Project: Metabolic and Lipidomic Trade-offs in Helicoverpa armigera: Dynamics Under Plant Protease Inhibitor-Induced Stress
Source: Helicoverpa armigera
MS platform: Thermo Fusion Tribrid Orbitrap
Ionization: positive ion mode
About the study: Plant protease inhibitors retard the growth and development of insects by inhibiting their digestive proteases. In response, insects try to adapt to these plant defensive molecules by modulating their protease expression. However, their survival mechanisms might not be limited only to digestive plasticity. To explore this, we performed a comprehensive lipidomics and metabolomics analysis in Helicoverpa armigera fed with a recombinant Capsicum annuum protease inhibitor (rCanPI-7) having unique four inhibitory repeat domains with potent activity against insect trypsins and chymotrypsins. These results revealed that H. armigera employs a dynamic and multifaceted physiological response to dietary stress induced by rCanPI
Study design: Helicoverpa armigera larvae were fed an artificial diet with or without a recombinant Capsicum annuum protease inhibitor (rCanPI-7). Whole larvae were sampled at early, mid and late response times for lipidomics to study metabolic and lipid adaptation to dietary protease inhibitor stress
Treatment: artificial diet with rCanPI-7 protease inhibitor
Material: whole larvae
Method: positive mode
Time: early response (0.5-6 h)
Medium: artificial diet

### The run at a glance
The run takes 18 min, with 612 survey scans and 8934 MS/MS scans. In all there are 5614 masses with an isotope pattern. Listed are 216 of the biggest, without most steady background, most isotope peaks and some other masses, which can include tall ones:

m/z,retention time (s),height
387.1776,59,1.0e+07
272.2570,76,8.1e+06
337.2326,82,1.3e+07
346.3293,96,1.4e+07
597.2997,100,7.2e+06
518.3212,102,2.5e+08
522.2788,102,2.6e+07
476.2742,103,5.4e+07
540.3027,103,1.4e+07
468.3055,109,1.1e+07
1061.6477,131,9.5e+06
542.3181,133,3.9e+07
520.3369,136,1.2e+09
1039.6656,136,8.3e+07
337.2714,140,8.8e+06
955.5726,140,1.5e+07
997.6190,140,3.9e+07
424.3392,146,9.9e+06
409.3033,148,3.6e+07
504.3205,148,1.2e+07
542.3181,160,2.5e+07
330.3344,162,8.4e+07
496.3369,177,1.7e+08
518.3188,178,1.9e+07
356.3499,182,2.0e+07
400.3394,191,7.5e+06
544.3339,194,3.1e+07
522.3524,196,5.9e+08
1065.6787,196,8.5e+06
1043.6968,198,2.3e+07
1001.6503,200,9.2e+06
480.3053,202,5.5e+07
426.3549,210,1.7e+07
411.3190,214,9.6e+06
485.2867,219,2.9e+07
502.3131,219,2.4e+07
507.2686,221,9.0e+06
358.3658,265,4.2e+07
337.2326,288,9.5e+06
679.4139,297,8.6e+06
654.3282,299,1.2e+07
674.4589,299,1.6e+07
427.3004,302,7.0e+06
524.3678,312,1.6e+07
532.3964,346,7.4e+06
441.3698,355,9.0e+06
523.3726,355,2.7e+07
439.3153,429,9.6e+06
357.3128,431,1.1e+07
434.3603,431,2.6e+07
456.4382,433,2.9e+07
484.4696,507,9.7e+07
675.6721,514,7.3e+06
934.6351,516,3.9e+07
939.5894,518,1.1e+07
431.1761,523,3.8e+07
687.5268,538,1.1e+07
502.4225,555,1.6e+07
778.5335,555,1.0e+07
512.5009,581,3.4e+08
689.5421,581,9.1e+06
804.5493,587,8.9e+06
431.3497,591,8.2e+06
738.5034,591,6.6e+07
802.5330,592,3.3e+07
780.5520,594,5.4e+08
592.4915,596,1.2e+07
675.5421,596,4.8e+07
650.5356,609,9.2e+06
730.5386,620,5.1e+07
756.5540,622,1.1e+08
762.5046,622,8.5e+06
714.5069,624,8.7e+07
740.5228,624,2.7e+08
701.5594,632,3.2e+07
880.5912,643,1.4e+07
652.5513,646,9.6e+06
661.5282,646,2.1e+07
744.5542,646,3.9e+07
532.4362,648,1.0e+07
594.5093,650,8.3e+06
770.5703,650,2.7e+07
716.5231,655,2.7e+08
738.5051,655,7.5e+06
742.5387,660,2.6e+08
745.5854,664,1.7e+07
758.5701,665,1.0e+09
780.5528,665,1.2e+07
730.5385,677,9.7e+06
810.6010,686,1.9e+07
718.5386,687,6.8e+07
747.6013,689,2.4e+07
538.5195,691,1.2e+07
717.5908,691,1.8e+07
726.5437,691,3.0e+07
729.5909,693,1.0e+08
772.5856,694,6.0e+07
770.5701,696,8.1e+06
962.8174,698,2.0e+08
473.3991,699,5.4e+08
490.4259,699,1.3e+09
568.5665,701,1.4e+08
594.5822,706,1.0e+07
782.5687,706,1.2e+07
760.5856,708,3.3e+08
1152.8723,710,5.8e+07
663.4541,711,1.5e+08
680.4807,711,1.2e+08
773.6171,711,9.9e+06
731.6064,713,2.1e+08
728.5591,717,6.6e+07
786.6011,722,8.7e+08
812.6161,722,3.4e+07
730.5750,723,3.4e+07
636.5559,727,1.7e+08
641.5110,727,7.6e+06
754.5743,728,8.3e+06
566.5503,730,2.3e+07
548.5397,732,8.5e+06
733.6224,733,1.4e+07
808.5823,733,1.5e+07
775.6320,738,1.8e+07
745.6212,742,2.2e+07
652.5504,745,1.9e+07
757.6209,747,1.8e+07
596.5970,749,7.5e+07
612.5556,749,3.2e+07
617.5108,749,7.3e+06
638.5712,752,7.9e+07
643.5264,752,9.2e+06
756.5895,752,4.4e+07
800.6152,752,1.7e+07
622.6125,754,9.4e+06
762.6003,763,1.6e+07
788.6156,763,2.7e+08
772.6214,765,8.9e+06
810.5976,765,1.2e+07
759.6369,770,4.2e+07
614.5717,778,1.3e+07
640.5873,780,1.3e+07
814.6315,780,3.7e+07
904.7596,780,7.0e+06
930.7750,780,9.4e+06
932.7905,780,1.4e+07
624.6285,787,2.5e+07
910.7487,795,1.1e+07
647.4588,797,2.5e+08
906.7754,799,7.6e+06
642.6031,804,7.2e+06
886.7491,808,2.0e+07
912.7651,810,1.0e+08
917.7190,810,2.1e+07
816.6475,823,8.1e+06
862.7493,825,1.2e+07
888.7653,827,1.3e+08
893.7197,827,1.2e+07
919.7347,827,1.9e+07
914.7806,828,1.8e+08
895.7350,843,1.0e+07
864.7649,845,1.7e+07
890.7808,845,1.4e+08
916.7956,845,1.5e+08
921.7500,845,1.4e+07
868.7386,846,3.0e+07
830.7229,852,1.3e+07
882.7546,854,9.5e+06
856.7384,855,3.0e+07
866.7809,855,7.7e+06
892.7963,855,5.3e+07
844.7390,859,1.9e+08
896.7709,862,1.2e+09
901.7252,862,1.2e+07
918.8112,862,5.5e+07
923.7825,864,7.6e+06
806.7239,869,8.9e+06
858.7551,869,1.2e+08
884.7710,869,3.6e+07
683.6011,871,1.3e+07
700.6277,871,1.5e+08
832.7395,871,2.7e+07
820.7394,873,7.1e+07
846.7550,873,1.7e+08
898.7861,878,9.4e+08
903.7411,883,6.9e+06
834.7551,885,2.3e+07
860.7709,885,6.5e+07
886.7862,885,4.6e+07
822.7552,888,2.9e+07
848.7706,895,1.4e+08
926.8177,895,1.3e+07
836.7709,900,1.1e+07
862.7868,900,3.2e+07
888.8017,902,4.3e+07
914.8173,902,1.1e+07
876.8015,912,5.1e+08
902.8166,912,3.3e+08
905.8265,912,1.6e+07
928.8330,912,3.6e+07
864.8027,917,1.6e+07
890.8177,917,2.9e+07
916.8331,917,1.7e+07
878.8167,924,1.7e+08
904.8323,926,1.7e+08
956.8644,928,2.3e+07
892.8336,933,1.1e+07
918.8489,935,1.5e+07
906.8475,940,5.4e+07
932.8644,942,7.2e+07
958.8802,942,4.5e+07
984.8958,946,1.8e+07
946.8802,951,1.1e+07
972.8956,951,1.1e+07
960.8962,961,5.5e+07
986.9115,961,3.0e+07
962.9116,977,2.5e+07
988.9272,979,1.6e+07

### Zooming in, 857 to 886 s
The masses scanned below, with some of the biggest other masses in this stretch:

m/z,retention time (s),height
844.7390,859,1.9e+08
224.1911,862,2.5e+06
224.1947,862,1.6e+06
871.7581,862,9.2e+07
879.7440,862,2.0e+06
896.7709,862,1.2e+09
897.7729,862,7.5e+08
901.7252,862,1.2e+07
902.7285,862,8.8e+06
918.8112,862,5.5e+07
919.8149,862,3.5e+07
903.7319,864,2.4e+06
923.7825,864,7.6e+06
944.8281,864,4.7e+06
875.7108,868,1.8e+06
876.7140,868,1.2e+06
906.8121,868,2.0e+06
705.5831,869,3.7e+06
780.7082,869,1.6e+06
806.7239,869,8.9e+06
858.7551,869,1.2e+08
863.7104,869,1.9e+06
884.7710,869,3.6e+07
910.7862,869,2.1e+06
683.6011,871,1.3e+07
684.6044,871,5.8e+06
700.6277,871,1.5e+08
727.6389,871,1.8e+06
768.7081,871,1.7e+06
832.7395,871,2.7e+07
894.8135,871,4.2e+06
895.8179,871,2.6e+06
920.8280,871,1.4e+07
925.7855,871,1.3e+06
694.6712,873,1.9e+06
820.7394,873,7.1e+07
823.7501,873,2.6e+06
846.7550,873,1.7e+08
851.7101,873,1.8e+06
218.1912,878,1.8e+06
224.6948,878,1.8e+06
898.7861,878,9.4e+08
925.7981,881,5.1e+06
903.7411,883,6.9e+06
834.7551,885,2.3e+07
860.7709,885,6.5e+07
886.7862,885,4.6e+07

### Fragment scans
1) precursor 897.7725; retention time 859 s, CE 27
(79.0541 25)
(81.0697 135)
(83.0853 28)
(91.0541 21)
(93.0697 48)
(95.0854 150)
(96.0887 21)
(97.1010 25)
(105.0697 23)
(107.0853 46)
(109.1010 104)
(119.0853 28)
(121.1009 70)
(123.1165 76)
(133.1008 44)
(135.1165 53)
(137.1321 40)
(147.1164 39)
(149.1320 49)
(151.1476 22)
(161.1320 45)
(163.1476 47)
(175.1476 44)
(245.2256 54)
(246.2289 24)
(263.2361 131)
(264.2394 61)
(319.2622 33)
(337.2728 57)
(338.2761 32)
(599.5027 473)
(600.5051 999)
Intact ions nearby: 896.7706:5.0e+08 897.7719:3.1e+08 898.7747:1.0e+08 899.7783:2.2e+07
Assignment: Tentative composition C57H102NO6+.

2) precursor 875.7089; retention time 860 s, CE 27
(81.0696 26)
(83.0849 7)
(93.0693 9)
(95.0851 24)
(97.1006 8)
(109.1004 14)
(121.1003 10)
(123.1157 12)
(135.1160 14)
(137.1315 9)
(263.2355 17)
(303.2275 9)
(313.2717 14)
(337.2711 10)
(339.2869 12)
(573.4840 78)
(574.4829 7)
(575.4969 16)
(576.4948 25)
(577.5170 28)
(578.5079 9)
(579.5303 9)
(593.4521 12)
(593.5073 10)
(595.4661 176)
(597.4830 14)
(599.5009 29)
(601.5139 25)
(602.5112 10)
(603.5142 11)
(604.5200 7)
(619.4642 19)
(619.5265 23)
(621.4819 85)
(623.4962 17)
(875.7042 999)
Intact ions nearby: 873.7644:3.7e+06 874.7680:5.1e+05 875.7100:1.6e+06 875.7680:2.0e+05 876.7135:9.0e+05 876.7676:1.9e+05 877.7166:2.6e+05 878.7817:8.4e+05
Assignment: Tentative composition C55H96NaO6+.
Annotated peaks: 81.0696 = C6H9+; 83.0849 = C6H11+; 93.0693 = C7H9+; 95.0851 = C7H11+; 97.1006 = C7H13+; 109.1004 = C8H13+; 121.1003 = C9H13+; 123.1157 = C9H15+; 135.1160 = C10H15+; 137.1315 = C10H17+; 263.2355 = C18H31O+; 303.2275 = C18H32NaO2+; 313.2717 = C19H37O3+; 603.5142 = C42H67O2+; 619.4642 = C39H64NaO4+; 875.7042 = C55H96NaO6+ (precursor)

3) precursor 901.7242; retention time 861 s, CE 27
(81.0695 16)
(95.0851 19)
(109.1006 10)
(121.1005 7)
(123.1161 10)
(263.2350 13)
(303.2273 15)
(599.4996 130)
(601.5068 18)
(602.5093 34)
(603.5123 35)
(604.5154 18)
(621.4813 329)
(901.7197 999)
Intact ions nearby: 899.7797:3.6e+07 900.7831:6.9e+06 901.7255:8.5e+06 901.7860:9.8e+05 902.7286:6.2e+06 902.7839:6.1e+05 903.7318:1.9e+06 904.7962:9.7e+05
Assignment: Tentative composition C57H98NaO6+.
Annotated peaks: 81.0695 = C6H9+; 95.0851 = C7H11+; 303.2273 = C18H32NaO2+; 901.7197 = C57H98NaO6+ (precursor)

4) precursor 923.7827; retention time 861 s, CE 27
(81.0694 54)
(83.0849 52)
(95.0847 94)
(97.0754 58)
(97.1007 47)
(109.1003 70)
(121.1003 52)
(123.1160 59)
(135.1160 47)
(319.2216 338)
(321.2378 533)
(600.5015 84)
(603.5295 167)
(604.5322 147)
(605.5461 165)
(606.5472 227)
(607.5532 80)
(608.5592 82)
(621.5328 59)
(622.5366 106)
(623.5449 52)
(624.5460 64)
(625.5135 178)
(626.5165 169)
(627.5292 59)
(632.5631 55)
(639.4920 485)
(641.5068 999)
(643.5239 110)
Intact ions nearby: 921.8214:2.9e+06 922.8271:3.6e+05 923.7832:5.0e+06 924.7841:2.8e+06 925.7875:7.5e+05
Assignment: Tentative composition C59H104NO6+.

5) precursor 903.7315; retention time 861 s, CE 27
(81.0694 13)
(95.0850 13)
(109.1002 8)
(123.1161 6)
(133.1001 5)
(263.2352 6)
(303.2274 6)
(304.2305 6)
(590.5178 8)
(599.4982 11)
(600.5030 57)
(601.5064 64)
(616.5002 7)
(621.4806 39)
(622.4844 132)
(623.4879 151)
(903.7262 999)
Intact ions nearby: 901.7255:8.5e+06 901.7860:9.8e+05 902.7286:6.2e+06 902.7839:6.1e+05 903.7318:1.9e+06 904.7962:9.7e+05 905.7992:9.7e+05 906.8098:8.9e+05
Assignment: The ion is C57H98NaO6+. What was isolated is the M+2 isotope of that ion.

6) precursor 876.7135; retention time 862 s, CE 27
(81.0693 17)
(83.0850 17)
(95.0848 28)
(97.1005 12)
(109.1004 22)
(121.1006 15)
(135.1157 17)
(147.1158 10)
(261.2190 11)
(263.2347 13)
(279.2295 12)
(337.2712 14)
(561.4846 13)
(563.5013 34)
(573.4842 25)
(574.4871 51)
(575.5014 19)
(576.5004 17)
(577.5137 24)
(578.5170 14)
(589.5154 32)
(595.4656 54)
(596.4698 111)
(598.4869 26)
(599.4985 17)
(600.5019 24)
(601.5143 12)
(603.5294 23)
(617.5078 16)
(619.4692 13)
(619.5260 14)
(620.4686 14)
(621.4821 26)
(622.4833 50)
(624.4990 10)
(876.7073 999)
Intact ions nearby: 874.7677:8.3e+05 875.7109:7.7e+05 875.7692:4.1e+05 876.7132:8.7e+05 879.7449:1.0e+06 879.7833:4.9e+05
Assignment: Tentative composition C55H96NaO6+.

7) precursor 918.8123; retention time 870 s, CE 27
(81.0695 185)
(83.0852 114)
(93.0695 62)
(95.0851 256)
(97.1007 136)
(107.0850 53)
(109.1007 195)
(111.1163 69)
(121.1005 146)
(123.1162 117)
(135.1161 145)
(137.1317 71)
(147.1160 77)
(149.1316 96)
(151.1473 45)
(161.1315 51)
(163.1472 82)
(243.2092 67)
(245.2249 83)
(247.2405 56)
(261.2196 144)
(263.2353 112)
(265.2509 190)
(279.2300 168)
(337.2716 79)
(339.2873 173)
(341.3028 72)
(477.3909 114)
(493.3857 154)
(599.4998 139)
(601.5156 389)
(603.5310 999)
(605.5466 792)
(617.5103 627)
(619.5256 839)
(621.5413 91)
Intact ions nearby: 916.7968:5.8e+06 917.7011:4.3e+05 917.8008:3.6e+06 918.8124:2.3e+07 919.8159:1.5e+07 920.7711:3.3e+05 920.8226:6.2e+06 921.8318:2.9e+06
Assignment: Ion C57H108NO7+, likely [M+NH4]+ of C57H104O7; structure open. Class: Glycerolipids.
Annotated peaks: 81.0695 = C6H9+; 83.0852 = C6H11+; 93.0695 = C7H9+; 95.0851 = C7H11+; 97.1007 = C7H13+; 107.0850 = C8H11+; 109.1007 = C8H13+; 111.1163 = C8H15+; 121.1005 = C9H13+; 123.1162 = C9H15+; 135.1161 = C10H15+; 137.1317 = C10H17+; 147.1160 = C11H15+; 149.1316 = C11H17+; 151.1473 = C11H19+; 161.1315 = C12H17+; 163.1472 = C12H19+; 243.2092 = C18H27+; 245.2249 = C18H29+; 247.2405 = C18H31+; 261.2196 = C18H29O+; 263.2353 = C18H31O+; 265.2509 = C18H33O+; 279.2300 = C18H31O2+; 337.2716 = C21H37O3+; 339.2873 = C21H39O3+; 341.3028 = C21H41O3+; 477.3909 = C30H53O4+; 493.3857 = C30H53O5+; 601.5156 = C39H69O4+; 603.5310 = C39H71O4+; 605.5466 = C39H73O4+; 617.5103 = C39H69O5+; 619.5256 = C39H71O5+; 621.5413 = C39H73O5+

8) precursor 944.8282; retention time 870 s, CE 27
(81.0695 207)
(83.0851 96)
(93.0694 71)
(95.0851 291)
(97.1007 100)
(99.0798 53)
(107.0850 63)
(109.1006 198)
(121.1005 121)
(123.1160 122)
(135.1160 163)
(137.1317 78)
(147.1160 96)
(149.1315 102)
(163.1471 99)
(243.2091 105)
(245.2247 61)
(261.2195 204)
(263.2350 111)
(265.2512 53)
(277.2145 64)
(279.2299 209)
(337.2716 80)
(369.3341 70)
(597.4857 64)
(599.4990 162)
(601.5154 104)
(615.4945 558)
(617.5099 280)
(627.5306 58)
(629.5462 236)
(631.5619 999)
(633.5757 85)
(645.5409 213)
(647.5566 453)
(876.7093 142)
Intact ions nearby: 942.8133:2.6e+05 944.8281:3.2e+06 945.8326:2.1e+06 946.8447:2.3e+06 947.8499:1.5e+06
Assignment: Tentative composition C59H110NO7+.
Annotated peaks: 81.0695 = C6H9+; 83.0851 = C6H11+; 93.0694 = C7H9+; 95.0851 = C7H11+; 97.1007 = C7H13+; 99.0798 = C6H11O+; 107.0850 = C8H11+; 109.1006 = C8H13+; 121.1005 = C9H13+; 123.1160 = C9H15+; 135.1160 = C10H15+; 137.1317 = C10H17+; 147.1160 = C11H15+; 149.1315 = C11H17+; 163.1471 = C12H19+; 243.2091 = C18H27+; 245.2247 = C18H29+; 261.2195 = C18H29O+; 263.2350 = C18H31O+; 265.2512 = C18H33O+; 277.2145 = C18H29O2+; 279.2299 = C18H31O2+; 337.2716 = C21H37O3+; 369.3341 = C23H45O3+; 599.4990 = C39H67O4+; 601.5154 = C39H69O4+; 615.4945 = C39H67O5+; 617.5099 = C39H69O5+; 627.5306 = C41H71O4+; 629.5462 = C41H73O4+; 631.5619 = C41H75O4+; 633.5757 = C41H77O4+; 645.5409 = C41H73O5+; 647.5566 = C41H75O5+

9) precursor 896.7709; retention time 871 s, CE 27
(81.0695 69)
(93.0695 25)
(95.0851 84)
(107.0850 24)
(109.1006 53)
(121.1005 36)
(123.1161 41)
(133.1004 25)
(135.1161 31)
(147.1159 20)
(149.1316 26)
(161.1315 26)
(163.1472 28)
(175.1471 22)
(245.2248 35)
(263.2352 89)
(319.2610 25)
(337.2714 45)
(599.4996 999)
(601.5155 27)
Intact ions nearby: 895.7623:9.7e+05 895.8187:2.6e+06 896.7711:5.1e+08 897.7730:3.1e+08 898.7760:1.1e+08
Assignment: Appears at about the same time as scan 3, and together they fit one molecule, C57H98O6, as [M+Na]+ there and [M+NH4]+ here. Lipid: TG 54:6 (C57H98O6, [M+NH4]+).
Annotated peaks: 81.0695 = C6H9+; 95.0851 = C7H11+; 109.1006 = C8H13+; 123.1161 = C9H15+; 263.2352 = C18H31O+; 337.2714 = C21H37O3+; 599.4996 = C39H67O4+

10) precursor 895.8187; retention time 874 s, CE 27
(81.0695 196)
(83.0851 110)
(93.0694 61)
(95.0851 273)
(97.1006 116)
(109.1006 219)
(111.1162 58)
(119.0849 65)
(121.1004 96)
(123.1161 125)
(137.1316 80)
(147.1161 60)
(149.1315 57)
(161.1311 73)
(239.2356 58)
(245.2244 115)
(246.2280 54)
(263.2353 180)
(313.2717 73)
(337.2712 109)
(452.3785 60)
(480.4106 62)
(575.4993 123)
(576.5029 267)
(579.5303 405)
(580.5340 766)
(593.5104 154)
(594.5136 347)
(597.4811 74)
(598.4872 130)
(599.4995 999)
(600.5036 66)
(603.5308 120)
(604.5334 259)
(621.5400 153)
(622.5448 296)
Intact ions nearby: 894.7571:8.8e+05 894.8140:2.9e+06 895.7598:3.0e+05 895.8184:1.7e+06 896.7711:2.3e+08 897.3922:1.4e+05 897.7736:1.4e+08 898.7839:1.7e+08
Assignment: Tentative composition C55H108NO7+. What was isolated is the M+1 isotope of that ion.

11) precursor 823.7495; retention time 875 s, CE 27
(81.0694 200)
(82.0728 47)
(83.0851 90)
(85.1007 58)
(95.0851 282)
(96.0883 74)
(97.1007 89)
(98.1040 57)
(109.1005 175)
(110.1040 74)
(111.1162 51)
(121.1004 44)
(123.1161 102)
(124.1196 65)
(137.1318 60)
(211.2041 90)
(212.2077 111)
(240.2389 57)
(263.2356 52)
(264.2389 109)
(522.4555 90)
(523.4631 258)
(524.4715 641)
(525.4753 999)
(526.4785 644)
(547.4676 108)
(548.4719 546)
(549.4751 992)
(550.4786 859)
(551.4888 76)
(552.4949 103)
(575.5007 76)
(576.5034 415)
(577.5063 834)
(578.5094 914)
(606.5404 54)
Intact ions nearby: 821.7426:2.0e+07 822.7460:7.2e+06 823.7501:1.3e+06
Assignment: Tentative composition C50H99N2O6+.
Annotated peaks: 81.0694 = C6H9+; 83.0851 = C6H11+; 85.1007 = C6H13+; 95.0851 = C7H11+; 97.1007 = C7H13+; 109.1005 = C8H13+; 111.1162 = C8H15+; 121.1004 = C9H13+; 123.1161 = C9H15+; 137.1318 = C10H17+; 211.2041 = C14H27O+; 263.2356 = C18H31O+; 526.4785 = C32H64NO4+; 547.4676 = C30H63N2O6+; 550.4786 = C34H64NO4+; 552.4949 = C34H66NO4+; 575.5007 = C32H67N2O6+; 578.5094 = C36H68NO4+; 606.5404 = C38H72NO4+

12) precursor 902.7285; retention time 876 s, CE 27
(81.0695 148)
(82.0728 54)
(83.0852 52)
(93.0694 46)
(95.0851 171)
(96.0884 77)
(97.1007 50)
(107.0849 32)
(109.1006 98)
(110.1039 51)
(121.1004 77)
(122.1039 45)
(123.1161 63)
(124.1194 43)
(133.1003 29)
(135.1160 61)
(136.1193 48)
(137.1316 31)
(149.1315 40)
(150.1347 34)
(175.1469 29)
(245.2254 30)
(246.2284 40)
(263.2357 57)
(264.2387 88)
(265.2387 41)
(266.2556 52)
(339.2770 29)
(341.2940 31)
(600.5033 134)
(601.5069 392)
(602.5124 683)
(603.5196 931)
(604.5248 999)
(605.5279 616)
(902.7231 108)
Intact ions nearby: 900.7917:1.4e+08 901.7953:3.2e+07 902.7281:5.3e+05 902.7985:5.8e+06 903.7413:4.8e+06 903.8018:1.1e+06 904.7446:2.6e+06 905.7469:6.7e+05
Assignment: Tentative composition C57H98NaO6+. What was isolated is the M+1 isotope of that ion. The spectrum may be mixed.

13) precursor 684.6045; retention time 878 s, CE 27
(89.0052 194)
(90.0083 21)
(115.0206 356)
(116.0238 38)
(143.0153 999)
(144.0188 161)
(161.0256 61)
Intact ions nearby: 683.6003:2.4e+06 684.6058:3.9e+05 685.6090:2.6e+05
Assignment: Ion C42H83O4S+, likely [M+H]+ of C42H82O4S; structure open. What was isolated is the M+1 isotope of that ion.

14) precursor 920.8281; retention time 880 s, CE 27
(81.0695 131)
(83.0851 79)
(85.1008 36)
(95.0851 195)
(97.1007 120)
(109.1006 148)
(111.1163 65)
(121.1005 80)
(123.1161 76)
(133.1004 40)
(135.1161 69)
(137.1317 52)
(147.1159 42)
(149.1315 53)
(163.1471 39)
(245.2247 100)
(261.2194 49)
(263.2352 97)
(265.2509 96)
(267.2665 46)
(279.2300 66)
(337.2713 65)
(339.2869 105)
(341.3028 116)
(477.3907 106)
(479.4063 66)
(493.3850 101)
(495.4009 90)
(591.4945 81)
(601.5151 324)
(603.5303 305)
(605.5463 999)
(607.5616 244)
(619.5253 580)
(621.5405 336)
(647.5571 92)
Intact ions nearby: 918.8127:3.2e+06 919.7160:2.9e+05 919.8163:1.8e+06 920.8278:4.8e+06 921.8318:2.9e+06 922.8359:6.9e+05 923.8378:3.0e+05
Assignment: Tentative composition C57H110NO7+.
Annotated peaks: 81.0695 = C6H9+; 83.0851 = C6H11+; 95.0851 = C7H11+; 97.1007 = C7H13+; 109.1006 = C8H13+; 111.1163 = C8H15+; 121.1005 = C9H13+; 123.1161 = C9H15+; 133.1004 = C10H13+; 135.1161 = C10H15+; 137.1317 = C10H17+; 147.1159 = C11H15+; 149.1315 = C11H17+; 245.2247 = C18H29+; 261.2194 = C18H29O+; 263.2352 = C18H31O+; 265.2509 = C18H33O+; 267.2665 = C18H35O+; 279.2300 = C18H31O2+; 337.2713 = C21H37O3+; 339.2869 = C21H39O3+; 341.3028 = C21H41O3+; 477.3907 = C30H53O4+; 479.4063 = C30H55O4+; 493.3850 = C30H53O5+; 495.4009 = C30H55O5+; 591.4945 = C37H67O5+; 603.5303 = C39H71O4+; 605.5463 = C39H73O4+; 607.5616 = C39H75O4+; 619.5253 = C39H71O5+; 621.5405 = C39H73O5+; 647.5571 = C41H75O5+

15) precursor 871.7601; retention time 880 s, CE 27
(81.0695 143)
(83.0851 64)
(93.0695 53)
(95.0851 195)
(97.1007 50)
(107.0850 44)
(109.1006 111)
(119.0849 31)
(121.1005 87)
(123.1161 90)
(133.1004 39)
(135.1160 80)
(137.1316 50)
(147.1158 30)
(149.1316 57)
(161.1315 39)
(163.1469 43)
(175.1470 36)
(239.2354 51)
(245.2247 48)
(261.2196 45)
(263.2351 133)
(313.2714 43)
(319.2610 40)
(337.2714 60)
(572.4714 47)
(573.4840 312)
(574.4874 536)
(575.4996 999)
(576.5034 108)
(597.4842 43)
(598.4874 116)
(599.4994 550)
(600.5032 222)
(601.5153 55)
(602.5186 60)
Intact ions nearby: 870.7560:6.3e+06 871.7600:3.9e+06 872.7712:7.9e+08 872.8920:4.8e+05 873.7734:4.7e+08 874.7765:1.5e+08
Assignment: Tentative composition C55H100NO6+.

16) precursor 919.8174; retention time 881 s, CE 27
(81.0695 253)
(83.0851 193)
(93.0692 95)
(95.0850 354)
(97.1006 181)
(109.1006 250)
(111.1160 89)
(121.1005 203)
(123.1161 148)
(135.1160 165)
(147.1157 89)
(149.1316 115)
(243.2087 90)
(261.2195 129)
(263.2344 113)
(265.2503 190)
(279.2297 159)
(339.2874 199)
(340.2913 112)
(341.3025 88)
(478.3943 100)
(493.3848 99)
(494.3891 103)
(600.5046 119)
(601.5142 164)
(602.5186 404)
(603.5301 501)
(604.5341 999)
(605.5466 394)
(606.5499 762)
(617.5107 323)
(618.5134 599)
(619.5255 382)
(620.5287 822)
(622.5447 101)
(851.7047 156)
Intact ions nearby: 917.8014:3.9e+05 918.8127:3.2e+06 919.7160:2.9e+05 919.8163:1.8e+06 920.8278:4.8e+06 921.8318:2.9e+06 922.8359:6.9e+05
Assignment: The ion is C57H108NO7+. What was isolated is the M+1 isotope of that ion.

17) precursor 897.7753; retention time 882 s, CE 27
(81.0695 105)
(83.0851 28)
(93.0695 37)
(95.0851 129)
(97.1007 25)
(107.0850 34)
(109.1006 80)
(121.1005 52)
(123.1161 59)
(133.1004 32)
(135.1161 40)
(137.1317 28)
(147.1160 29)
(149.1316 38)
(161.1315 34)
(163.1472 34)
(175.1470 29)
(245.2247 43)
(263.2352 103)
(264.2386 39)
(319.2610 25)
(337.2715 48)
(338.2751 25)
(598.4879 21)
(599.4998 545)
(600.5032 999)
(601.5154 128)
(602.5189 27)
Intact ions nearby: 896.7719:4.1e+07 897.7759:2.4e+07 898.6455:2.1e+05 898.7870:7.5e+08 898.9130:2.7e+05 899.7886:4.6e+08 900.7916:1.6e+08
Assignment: Tentative composition C57H102NO6+.

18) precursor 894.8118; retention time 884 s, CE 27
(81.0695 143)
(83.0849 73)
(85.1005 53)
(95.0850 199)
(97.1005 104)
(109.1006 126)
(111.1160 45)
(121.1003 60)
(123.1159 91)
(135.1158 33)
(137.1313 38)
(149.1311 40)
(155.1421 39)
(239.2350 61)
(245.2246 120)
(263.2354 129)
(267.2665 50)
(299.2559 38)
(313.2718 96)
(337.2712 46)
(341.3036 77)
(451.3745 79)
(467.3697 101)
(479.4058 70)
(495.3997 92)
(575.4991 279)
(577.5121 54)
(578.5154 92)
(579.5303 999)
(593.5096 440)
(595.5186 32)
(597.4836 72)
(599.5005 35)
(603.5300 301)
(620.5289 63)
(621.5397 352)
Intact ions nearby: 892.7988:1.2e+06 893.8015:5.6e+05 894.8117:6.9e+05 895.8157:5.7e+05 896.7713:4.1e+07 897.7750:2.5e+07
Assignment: Ion C55H108NO7+, likely [M+NH4]+ of C55H104O7; structure open.
Annotated peaks: 81.0695 = C6H9+; 83.0849 = C6H11+; 85.1005 = C6H13+; 95.0850 = C7H11+; 97.1005 = C7H13+; 109.1006 = C8H13+; 111.1160 = C8H15+; 121.1003 = C9H13+; 123.1159 = C9H15+; 149.1311 = C11H17+; 239.2350 = C16H31O+; 245.2246 = C18H29+; 263.2354 = C18H31O+; 267.2665 = C18H35O+; 313.2718 = C19H37O3+; 337.2712 = C21H37O3+; 341.3036 = C21H41O3+; 451.3745 = C28H51O4+; 467.3697 = C28H51O5+; 479.4058 = C30H55O4+; 495.3997 = C30H55O5+; 577.5121 = C37H69O4+; 578.5154 = C36H68NO4+; 579.5303 = C37H71O4+; 593.5096 = C37H69O5+; 621.5397 = C39H73O5+

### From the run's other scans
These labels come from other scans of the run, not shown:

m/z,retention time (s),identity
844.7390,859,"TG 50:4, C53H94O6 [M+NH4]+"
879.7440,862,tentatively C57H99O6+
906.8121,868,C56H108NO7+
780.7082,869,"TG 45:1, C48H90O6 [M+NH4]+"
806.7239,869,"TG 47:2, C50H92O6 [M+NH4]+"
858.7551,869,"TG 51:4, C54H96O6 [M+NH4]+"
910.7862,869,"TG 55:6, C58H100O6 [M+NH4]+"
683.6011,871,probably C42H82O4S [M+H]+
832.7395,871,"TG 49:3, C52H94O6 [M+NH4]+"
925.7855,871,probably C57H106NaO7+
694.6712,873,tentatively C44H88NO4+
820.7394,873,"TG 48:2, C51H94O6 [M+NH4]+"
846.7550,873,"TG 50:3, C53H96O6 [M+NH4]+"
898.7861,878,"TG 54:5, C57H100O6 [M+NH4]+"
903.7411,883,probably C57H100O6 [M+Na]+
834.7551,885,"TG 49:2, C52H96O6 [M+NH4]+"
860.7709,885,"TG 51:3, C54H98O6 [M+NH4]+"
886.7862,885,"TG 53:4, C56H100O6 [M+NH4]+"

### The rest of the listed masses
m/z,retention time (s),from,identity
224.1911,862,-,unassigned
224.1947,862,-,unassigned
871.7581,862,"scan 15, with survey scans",probably an isotope peak of 870.7548
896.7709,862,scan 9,"TG 54:6, C57H98O6 [M+NH4]+"
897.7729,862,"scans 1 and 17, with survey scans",probably an isotope peak of 896.7709
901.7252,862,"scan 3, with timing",probably [M+Na]+ of the molecule that gives 896.7709 (TG 54:6)
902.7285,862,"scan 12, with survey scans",probably an isotope peak of 901.7252
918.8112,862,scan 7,probably C57H104O7 [M+NH4]+
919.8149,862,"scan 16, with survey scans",probably an isotope peak of 918.8112
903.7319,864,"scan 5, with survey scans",probably an isotope peak of 901.7252
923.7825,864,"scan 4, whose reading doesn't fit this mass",unassigned
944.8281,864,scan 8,tentatively C59H110NO7+
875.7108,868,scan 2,tentatively C55H96NaO6+
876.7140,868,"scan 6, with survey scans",probably an isotope peak of 875.7108
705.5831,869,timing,probably [M+Na]+ of the molecule that gives 683.6011 (C42H82O4S)
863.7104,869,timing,probably [M+Na]+ of the molecule that gives 858.7551 (TG 51:4)
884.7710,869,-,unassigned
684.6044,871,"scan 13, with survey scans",probably an isotope peak of 683.6011
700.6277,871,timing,probably [M+NH4]+ of the molecule that gives 683.6011 (C42H82O4S)
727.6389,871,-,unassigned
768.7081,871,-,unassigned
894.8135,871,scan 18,probably C55H104O7 [M+NH4]+
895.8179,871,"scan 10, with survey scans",probably an isotope peak of 894.8135
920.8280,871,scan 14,tentatively C57H110NO7+
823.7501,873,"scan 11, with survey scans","probably an isotope peak of 820.7394, and not the ion that its scan alone suggests"
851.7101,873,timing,probably [M+Na]+ of the molecule that gives 846.7550 (TG 50:3)
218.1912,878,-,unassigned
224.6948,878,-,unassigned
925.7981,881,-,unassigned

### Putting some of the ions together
- At 862 s, 2 masses probably come from one molecule, TG 54:6 (C57H98O6): 896.7709 [M+NH4]+ and 901.7252 [M+Na]+.
- At 869 s, 2 masses probably come from one molecule, TG 51:4 (C54H96O6): 858.7551 [M+NH4]+ and 863.7104 [M+Na]+.
- At 871 s, 3 masses probably come from one molecule, C42H82O4S: 683.6011 [M+H]+, 705.5831 [M+Na]+ and 700.6277 [M+NH4]+.
- At 873 s, 2 masses probably come from one molecule, TG 50:3 (C53H96O6): 846.7550 [M+NH4]+ and 851.7101 [M+Na]+.